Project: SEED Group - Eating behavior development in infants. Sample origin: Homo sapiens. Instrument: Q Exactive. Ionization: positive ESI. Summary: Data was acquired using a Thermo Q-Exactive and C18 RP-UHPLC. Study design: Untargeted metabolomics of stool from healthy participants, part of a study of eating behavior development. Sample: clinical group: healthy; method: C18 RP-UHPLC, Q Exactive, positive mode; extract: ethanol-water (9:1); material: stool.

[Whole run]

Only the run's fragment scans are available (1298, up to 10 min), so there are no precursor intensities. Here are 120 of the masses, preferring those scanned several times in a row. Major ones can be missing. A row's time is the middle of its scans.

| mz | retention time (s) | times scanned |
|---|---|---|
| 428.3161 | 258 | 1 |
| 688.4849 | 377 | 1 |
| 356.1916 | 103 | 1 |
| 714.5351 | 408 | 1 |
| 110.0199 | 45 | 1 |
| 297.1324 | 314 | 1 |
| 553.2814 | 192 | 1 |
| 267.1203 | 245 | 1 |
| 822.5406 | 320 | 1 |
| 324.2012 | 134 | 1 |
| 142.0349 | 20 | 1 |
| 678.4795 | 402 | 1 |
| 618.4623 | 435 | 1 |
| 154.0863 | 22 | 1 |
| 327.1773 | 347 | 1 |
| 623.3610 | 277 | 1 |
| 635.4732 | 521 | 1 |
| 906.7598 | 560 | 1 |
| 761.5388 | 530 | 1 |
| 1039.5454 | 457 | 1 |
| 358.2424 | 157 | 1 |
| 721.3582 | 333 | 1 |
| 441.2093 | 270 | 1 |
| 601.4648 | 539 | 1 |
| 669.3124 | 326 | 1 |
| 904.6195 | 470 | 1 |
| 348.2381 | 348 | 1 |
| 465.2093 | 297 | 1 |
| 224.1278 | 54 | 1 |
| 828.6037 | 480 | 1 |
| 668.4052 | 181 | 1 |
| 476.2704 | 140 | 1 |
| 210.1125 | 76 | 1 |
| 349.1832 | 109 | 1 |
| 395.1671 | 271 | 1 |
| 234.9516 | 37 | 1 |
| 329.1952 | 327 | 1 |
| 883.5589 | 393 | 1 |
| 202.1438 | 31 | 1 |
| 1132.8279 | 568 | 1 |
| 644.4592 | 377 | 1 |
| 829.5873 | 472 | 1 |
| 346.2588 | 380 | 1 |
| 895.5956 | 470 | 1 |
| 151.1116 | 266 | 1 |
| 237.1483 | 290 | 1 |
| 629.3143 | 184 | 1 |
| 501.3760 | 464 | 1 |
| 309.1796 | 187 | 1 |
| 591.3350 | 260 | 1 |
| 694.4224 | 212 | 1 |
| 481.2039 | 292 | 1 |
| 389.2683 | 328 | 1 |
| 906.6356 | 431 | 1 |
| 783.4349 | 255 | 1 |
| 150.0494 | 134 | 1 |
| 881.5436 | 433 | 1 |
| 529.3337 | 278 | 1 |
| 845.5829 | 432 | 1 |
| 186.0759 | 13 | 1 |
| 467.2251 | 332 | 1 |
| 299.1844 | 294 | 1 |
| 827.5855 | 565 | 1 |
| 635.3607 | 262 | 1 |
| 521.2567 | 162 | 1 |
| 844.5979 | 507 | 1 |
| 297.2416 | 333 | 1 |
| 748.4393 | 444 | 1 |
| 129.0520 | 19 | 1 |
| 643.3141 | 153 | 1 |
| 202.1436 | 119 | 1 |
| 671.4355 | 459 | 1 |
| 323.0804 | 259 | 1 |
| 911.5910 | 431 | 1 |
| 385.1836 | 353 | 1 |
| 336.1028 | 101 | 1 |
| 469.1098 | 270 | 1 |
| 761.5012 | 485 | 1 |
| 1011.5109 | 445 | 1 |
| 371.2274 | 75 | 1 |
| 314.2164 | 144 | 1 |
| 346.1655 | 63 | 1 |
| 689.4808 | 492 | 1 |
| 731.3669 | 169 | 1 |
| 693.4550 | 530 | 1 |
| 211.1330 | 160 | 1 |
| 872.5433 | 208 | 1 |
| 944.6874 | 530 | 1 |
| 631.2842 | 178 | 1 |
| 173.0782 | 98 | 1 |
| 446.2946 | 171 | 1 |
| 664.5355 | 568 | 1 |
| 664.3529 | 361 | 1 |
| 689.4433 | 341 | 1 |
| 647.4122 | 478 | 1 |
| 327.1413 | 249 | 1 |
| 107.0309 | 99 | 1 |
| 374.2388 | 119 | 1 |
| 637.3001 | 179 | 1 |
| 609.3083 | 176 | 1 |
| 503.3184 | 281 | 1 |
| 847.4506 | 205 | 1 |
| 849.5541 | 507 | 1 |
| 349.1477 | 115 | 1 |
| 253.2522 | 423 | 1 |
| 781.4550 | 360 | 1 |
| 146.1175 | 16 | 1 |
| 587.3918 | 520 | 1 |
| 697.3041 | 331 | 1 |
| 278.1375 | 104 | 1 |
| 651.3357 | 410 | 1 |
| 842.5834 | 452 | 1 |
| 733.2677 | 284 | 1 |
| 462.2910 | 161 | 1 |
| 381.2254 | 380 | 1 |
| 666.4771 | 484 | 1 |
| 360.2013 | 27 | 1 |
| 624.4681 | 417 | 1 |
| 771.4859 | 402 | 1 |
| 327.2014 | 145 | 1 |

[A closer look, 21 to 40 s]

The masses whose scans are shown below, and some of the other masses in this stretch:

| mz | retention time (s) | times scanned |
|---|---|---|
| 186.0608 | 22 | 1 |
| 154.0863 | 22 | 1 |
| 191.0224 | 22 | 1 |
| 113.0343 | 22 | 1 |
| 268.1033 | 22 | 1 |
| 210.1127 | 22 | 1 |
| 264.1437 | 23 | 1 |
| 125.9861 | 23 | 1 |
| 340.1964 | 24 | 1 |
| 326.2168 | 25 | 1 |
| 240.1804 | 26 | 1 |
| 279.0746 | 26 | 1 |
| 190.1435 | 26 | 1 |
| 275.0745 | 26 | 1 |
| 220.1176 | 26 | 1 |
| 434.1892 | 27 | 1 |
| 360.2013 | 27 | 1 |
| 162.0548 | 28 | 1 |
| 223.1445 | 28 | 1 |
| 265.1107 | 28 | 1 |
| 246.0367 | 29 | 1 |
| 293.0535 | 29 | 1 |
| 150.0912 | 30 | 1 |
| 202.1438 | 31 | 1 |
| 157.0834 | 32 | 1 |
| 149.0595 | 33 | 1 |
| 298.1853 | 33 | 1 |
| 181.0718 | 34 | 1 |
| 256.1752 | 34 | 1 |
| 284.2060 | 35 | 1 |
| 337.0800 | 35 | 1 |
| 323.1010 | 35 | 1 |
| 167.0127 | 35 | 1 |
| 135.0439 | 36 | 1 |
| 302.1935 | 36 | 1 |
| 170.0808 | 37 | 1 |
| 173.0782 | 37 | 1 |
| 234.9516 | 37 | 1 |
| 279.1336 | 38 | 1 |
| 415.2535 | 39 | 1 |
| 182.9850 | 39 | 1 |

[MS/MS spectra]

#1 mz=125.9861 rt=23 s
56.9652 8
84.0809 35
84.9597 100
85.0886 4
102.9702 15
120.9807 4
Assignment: Likely inorganic or metal-containing ion. (p = 0.80)

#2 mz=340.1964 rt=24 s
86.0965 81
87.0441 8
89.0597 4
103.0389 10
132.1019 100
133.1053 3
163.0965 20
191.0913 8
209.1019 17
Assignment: Assigned ions: 209.1019 C8H17O6+, 163.0965 C7H15O4+, 132.1019 C6H14NO2+, 86.0965 C5H12N+. Tentative composition C14H30NO8+. (p = 0.66)

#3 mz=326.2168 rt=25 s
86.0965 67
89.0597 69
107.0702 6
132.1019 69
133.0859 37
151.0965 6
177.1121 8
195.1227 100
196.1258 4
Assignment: Tentative composition C14H32NO7+. Another ion of the same compound would help confirm this. (p = 0.69)

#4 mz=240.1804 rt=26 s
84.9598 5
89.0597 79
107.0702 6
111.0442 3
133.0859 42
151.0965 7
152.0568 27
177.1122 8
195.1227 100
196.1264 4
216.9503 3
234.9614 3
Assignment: Mass differences fit C2H7N to 195.1227. Peaks explained: 195.1227 C8H19O5+, 177.1122 C8H17O4+, 151.0965 C6H15O4+, 107.0702 C4H11O3+, 89.0597 C4H9O2+. [M+NH4]+ of C10H22O5, probably 3,6,9,12-Tetraoxatetradecan-1-ol, CCOCCOCCOCCOCCO. (p = 0.72). Likely class: Organooxygen compounds.
Possible structures for C10H22O5 [M+NH4]+ (probability): 3,6,9,12-Tetraoxatetradecan-1-ol, CCOCCOCCOCCOCCO, p=0.72 | something else, p=0.28

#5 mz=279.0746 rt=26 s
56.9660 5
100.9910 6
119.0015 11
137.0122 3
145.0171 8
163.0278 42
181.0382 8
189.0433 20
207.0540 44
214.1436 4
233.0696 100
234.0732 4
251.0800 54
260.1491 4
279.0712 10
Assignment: Likely metal adduct ion. (p = 0.60)

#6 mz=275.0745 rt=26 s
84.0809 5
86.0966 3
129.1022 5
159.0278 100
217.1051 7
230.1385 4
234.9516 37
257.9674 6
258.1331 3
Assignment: Fragments: 159.0278 C5H4N4NaO+, 84.0809 C5H10N+. Tentatively Deoxyinosine, O=c1[nH]cnc2c1ncn2C1CC(O)C(CO)O1 or a related isomer (C10H12N4O4, [M+Na]+). (p = 0.60). Likely class: Purine nucleosides.
Possible structures for C10H12N4O4 [M+Na]+ (probability): Deoxyinosine, O=c1[nH]cnc2c1ncn2C1CC(O)C(CO)O1, p=0.44 | something else, p=0.56

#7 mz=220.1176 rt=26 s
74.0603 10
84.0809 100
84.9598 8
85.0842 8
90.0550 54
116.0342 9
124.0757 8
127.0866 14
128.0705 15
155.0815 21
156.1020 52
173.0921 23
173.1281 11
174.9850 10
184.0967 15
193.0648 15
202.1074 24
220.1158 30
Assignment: Mass differences fit H2O to 202.1074, 2 H2O to 184.0967, CH2O2 + H2O to 156.1020. Assigned product ions: 202.1074 C9H16NO4+, 184.0967 C9H14NO3+, 156.1020 C8H14NO2+, 128.0705 C6H10NO2+, 90.0550 C3H8NO2+, 84.0809 C5H10N+. Likely pantothenic acid, CC(C)(CO)C(O)C(=O)NCCC(=O)O or a close isomer (C9H17NO5, [M+H]+). (p = 0.75).
Possible structures for C9H17NO5 [M+H]+ (probability): pantothenic acid, CC(C)(CO)C(O)C(=O)NCCC(=O)O, p=0.47 | 3-[(2,4-dihydroxy-4-methylpentanoyl)amino]propanoic acid, CC(C)(O)CC(O)C(=O)NCCC(=O)O, p=0.04 | something else, p=0.49

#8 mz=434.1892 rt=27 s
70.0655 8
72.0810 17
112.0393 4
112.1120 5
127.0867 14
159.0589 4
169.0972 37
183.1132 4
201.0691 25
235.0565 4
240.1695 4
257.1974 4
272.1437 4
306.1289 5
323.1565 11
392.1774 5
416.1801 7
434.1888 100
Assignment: Mass differences fit H2O to 416.1801, C2H2O to 392.1774. C17H32N5O4S2+; most likely C17H31N5O4S2 as [M+H]+. No structure assigned. (p = 0.87) Likely class: Carboxylic acids and derivatives.

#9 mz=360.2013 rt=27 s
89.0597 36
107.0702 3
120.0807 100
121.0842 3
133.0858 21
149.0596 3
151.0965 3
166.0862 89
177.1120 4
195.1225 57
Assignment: Tentative formulas, best first: C17H30NO7+ 0.79. Under C17H30NO7+: assigned product ions: 195.1225 C8H19O5+, 166.0862 C9H12NO2+, 89.0597 C4H9O2+.

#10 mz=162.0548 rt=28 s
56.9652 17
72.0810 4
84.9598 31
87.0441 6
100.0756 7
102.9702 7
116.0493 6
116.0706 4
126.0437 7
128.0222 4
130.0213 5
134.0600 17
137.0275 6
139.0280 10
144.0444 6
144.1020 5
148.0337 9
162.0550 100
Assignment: Mass differences fit H2O to 144.0444, CO to 134.0600, CH2O2 to 116.0493. Peaks explained: 144.0444 C9H6NO+, 134.0600 C8H8NO+, 116.0493 C8H6N+. C9H8NO2+; most likely C9H7NO2 as [M+H]+. No structure assigned.

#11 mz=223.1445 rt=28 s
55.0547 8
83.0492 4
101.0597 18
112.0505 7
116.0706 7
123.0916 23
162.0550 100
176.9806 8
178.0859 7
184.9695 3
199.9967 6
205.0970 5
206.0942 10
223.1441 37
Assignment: Ion formula C12H19N2O2+; adduct and structure open. A better scan would help confirm this. Some main peaks are unassigned, so the spectrum may be mixed.

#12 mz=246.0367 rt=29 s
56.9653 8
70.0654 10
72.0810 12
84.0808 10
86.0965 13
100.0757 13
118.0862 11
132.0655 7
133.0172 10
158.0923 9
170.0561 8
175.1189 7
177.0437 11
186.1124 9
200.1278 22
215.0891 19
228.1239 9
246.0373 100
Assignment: Ion formula C10H9NNaO5+; adduct and structure open. Another ion of the same compound would help confirm this.

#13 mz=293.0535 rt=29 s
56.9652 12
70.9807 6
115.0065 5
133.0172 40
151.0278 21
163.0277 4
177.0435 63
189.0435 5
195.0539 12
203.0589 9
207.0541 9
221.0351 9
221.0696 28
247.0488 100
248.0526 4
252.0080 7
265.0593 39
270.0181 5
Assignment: Probably not a sample metabolite as such: calcium adduct ion, CaC9H17O8+. (p = 0.74)

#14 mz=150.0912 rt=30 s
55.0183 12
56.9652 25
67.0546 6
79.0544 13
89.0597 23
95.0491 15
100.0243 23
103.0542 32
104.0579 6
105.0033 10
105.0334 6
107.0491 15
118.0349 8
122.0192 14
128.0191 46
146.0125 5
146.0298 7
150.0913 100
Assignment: Mass differences fit C2H7N to 105.0334. Fragments: 107.0491 C7H7O+, 103.0542 C8H7+, 95.0491 C6H7O+. Tentative composition C9H12NO+.

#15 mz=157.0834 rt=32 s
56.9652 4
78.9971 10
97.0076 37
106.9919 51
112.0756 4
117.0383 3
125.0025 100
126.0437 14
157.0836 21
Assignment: Tentative composition C6H14NaO3+. A better scan would help confirm this. Some main peaks are unassigned, so the spectrum may be mixed.

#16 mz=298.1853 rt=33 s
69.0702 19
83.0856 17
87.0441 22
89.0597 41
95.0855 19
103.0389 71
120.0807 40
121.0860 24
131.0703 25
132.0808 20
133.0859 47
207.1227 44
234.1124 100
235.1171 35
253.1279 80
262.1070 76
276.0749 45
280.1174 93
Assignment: Mass differences fit C2H7N to 253.1279, C3H9NO2 to 207.1227. Ion formula C12H28NO7+; adduct and structure open. A better scan would help confirm this. (p = 0.92)

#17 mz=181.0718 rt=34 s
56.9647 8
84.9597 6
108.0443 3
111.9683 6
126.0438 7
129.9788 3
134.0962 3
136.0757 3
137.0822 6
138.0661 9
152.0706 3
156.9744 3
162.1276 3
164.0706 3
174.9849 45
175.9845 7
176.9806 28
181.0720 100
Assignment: Mass differences fit HNCO to 138.0661, CO2 to 137.0822. Fragment formulas: 138.0661 C6H8N3O+, 137.0822 C6H9N4+, 108.0443 C6H6NO+. C7H9N4O2+; most likely C7H8N4O2 as [M+H]+. No structure assigned.

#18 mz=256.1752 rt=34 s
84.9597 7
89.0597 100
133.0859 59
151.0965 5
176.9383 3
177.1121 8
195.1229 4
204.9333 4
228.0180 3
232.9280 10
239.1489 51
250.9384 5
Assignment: Mass differences fit NH3 to 239.1489. Assigned ions: 239.1489 C10H23O6+, 177.1121 C8H17O4+, 89.0597 C4H9O2+. Likely pentaethylene glycol, OCCOCCOCCOCCOCCO or a close isomer (C10H22O6, [M+NH4]+). (p = 0.74). Likely class: Organooxygen compounds.
Possible structures for C10H22O6 [M+NH4]+ (probability): pentaethylene glycol, OCCOCCOCCOCCOCCO, p=0.45 | something else, p=0.55

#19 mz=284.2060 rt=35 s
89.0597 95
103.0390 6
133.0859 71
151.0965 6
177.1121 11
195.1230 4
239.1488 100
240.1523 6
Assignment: Mass differences fit C2H7N to 239.1488. Fragment formulas: 239.1488 C10H23O6+, 195.1230 C8H19O5+, 151.0965 C6H15O4+, 103.0390 C4H7O3+, 89.0597 C4H9O2+. Tentatively 3,6,9,12,15-Pentaoxaheptadecan-1-ol, CCOCCOCCOCCOCCOCCO (C12H26O6, [M+NH4]+). (p = 0.55). Likely class: Organooxygen compounds.
Possible structures for C12H26O6 [M+NH4]+ (probability): 3,6,9,12,15-Pentaoxaheptadecan-1-ol, CCOCCOCCOCCOCCOCCO, p=0.55 | something else, p=0.45

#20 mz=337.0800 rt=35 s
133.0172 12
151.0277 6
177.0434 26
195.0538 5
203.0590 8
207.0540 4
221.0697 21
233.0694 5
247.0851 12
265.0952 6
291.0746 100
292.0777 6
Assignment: Likely metal adduct ion. (p = 0.57)

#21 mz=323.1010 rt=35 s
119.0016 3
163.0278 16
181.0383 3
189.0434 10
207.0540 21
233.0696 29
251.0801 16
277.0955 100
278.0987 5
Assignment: Likely metal adduct ion. (p = 0.51)

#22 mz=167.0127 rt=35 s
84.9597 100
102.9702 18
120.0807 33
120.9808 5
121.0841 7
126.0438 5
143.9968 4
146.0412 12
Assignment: Probably not a sample metabolite as such: calcium adduct ion, CaC5H7N2O2+. (p = 0.86)

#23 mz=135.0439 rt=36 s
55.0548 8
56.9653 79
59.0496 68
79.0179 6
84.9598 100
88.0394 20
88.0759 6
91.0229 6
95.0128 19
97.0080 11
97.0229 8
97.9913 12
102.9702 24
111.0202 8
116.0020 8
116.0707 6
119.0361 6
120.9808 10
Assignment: Tentative composition C8H7O2+. A better scan would help confirm this. Some main peaks are unassigned, so the spectrum may be mixed.

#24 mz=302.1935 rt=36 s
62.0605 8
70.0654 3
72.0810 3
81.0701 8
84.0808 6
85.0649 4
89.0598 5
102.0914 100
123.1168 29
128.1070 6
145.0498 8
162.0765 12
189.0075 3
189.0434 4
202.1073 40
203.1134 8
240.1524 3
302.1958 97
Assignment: Assigned product ions: 202.1073 C9H16NO4+, 123.1168 C9H15+, 102.0914 C5H12NO+. Tentatively CC1(C)CC(OC(=O)CCC(=O)O)CC(C)(C)N1CCO or a related isomer (C15H27NO5, [M+H]+). (p = 0.50)

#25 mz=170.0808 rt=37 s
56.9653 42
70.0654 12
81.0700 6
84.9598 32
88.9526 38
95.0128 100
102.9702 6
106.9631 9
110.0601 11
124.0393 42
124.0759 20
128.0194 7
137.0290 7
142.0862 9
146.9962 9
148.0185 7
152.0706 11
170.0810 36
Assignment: Fragments: 124.0393 C6H6NO2+, 95.0128 C5H3O2+. C8H12NO3+; most likely C8H11NO3 as [M+H]+. No structure assigned. (p = 0.92).
Possible structures for C8H11NO3 [M+H]+ (probability): N-(2-hydroxypropyl)furan-2-carboxamide, CC(O)CNC(=O)c1ccco1, p=0.07 | N-(3-hydroxypropyl)furan-2-carboxamide, O=C(NCCCO)c1ccco1 (in silico), p=0.04 | something else, p=0.89

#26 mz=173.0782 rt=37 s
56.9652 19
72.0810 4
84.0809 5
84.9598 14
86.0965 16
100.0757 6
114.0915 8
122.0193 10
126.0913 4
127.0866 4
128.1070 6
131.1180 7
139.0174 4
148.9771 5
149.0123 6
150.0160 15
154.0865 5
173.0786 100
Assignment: No annotation.

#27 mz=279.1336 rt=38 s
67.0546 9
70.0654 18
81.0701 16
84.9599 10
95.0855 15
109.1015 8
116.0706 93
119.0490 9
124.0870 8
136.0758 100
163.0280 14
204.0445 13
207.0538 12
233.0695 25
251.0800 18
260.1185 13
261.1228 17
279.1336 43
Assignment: Fragment formulas: 261.1228 C14H17N2O3+, 136.0758 C8H10NO+, 116.0706 C5H10NO2+, 70.0654 C4H8N+. C14H19N2O4+; most likely C14H18N2O4 as [M+H]+. No structure assigned. (p = 0.92) Likely class: Carboxylic acids and derivatives.

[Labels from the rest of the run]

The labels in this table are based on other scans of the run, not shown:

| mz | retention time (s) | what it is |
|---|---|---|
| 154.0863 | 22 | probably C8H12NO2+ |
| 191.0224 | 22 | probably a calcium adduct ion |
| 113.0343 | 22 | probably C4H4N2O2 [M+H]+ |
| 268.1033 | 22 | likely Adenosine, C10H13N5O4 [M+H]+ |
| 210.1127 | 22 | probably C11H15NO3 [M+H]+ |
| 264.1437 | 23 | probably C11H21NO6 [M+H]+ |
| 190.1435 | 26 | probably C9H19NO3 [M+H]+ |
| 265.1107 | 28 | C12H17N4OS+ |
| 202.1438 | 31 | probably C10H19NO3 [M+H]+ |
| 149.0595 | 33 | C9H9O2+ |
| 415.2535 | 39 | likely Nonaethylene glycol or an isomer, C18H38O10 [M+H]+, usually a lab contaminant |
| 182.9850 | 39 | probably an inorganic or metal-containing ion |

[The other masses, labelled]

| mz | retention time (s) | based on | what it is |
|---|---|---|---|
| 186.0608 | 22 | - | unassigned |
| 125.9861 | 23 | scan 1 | probably an inorganic or metal-containing ion |
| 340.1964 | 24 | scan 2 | tentatively C14H30NO8+ |
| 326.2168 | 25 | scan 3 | tentatively C14H32NO7+ |
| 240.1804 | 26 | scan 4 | likely 3,6,9,12-Tetraoxatetradecan-1-ol, C10H22O5 [M+NH4]+, usually a lab contaminant |
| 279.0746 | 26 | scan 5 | probably a metal adduct ion |
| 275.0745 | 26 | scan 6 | tentatively Deoxyinosine or an isomer, C10H12N4O4 [M+Na]+ |
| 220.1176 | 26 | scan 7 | likely pantothenic acid or an isomer, C9H17NO5 [M+H]+ |
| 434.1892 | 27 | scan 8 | probably C17H31N5O4S2 [M+H]+ |
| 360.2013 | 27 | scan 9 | unassigned |
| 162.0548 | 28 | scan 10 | probably C9H7NO2 [M+H]+ |
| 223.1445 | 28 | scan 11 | probably C12H19N2O2+ (the spectrum may be mixed) |
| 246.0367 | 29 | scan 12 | probably C10H9NNaO5+ |
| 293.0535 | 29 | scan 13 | probably a calcium adduct ion |
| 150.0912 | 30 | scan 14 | tentatively C9H12NO+ |
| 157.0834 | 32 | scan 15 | tentatively C6H14NaO3+ (the spectrum may be mixed) |
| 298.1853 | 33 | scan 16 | probably C12H28NO7+ |
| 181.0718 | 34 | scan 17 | probably C7H8N4O2 [M+H]+ |
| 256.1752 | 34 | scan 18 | likely pentaethylene glycol or an isomer, C10H22O6 [M+NH4]+, usually a lab contaminant |
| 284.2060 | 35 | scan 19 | tentatively 3,6,9,12,15-Pentaoxaheptadecan-1-ol, C12H26O6 [M+NH4]+, usually a lab contaminant |
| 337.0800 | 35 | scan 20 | probably a metal adduct ion |
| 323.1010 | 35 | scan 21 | probably a metal adduct ion |
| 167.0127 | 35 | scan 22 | probably a calcium adduct ion |
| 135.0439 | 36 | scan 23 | tentatively C8H7O2+ (the spectrum may be mixed) |
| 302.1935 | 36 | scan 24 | tentatively CC1(C)CC(OC(=O)CCC(=O)O)CC(C)(C)N1CCO or an isomer, C15H27NO5 [M+H]+, usually a lab contaminant |
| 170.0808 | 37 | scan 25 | probably C8H11NO3 [M+H]+ |
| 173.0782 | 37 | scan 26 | unassigned |
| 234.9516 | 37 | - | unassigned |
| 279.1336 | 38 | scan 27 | probably C14H18N2O4 [M+H]+ |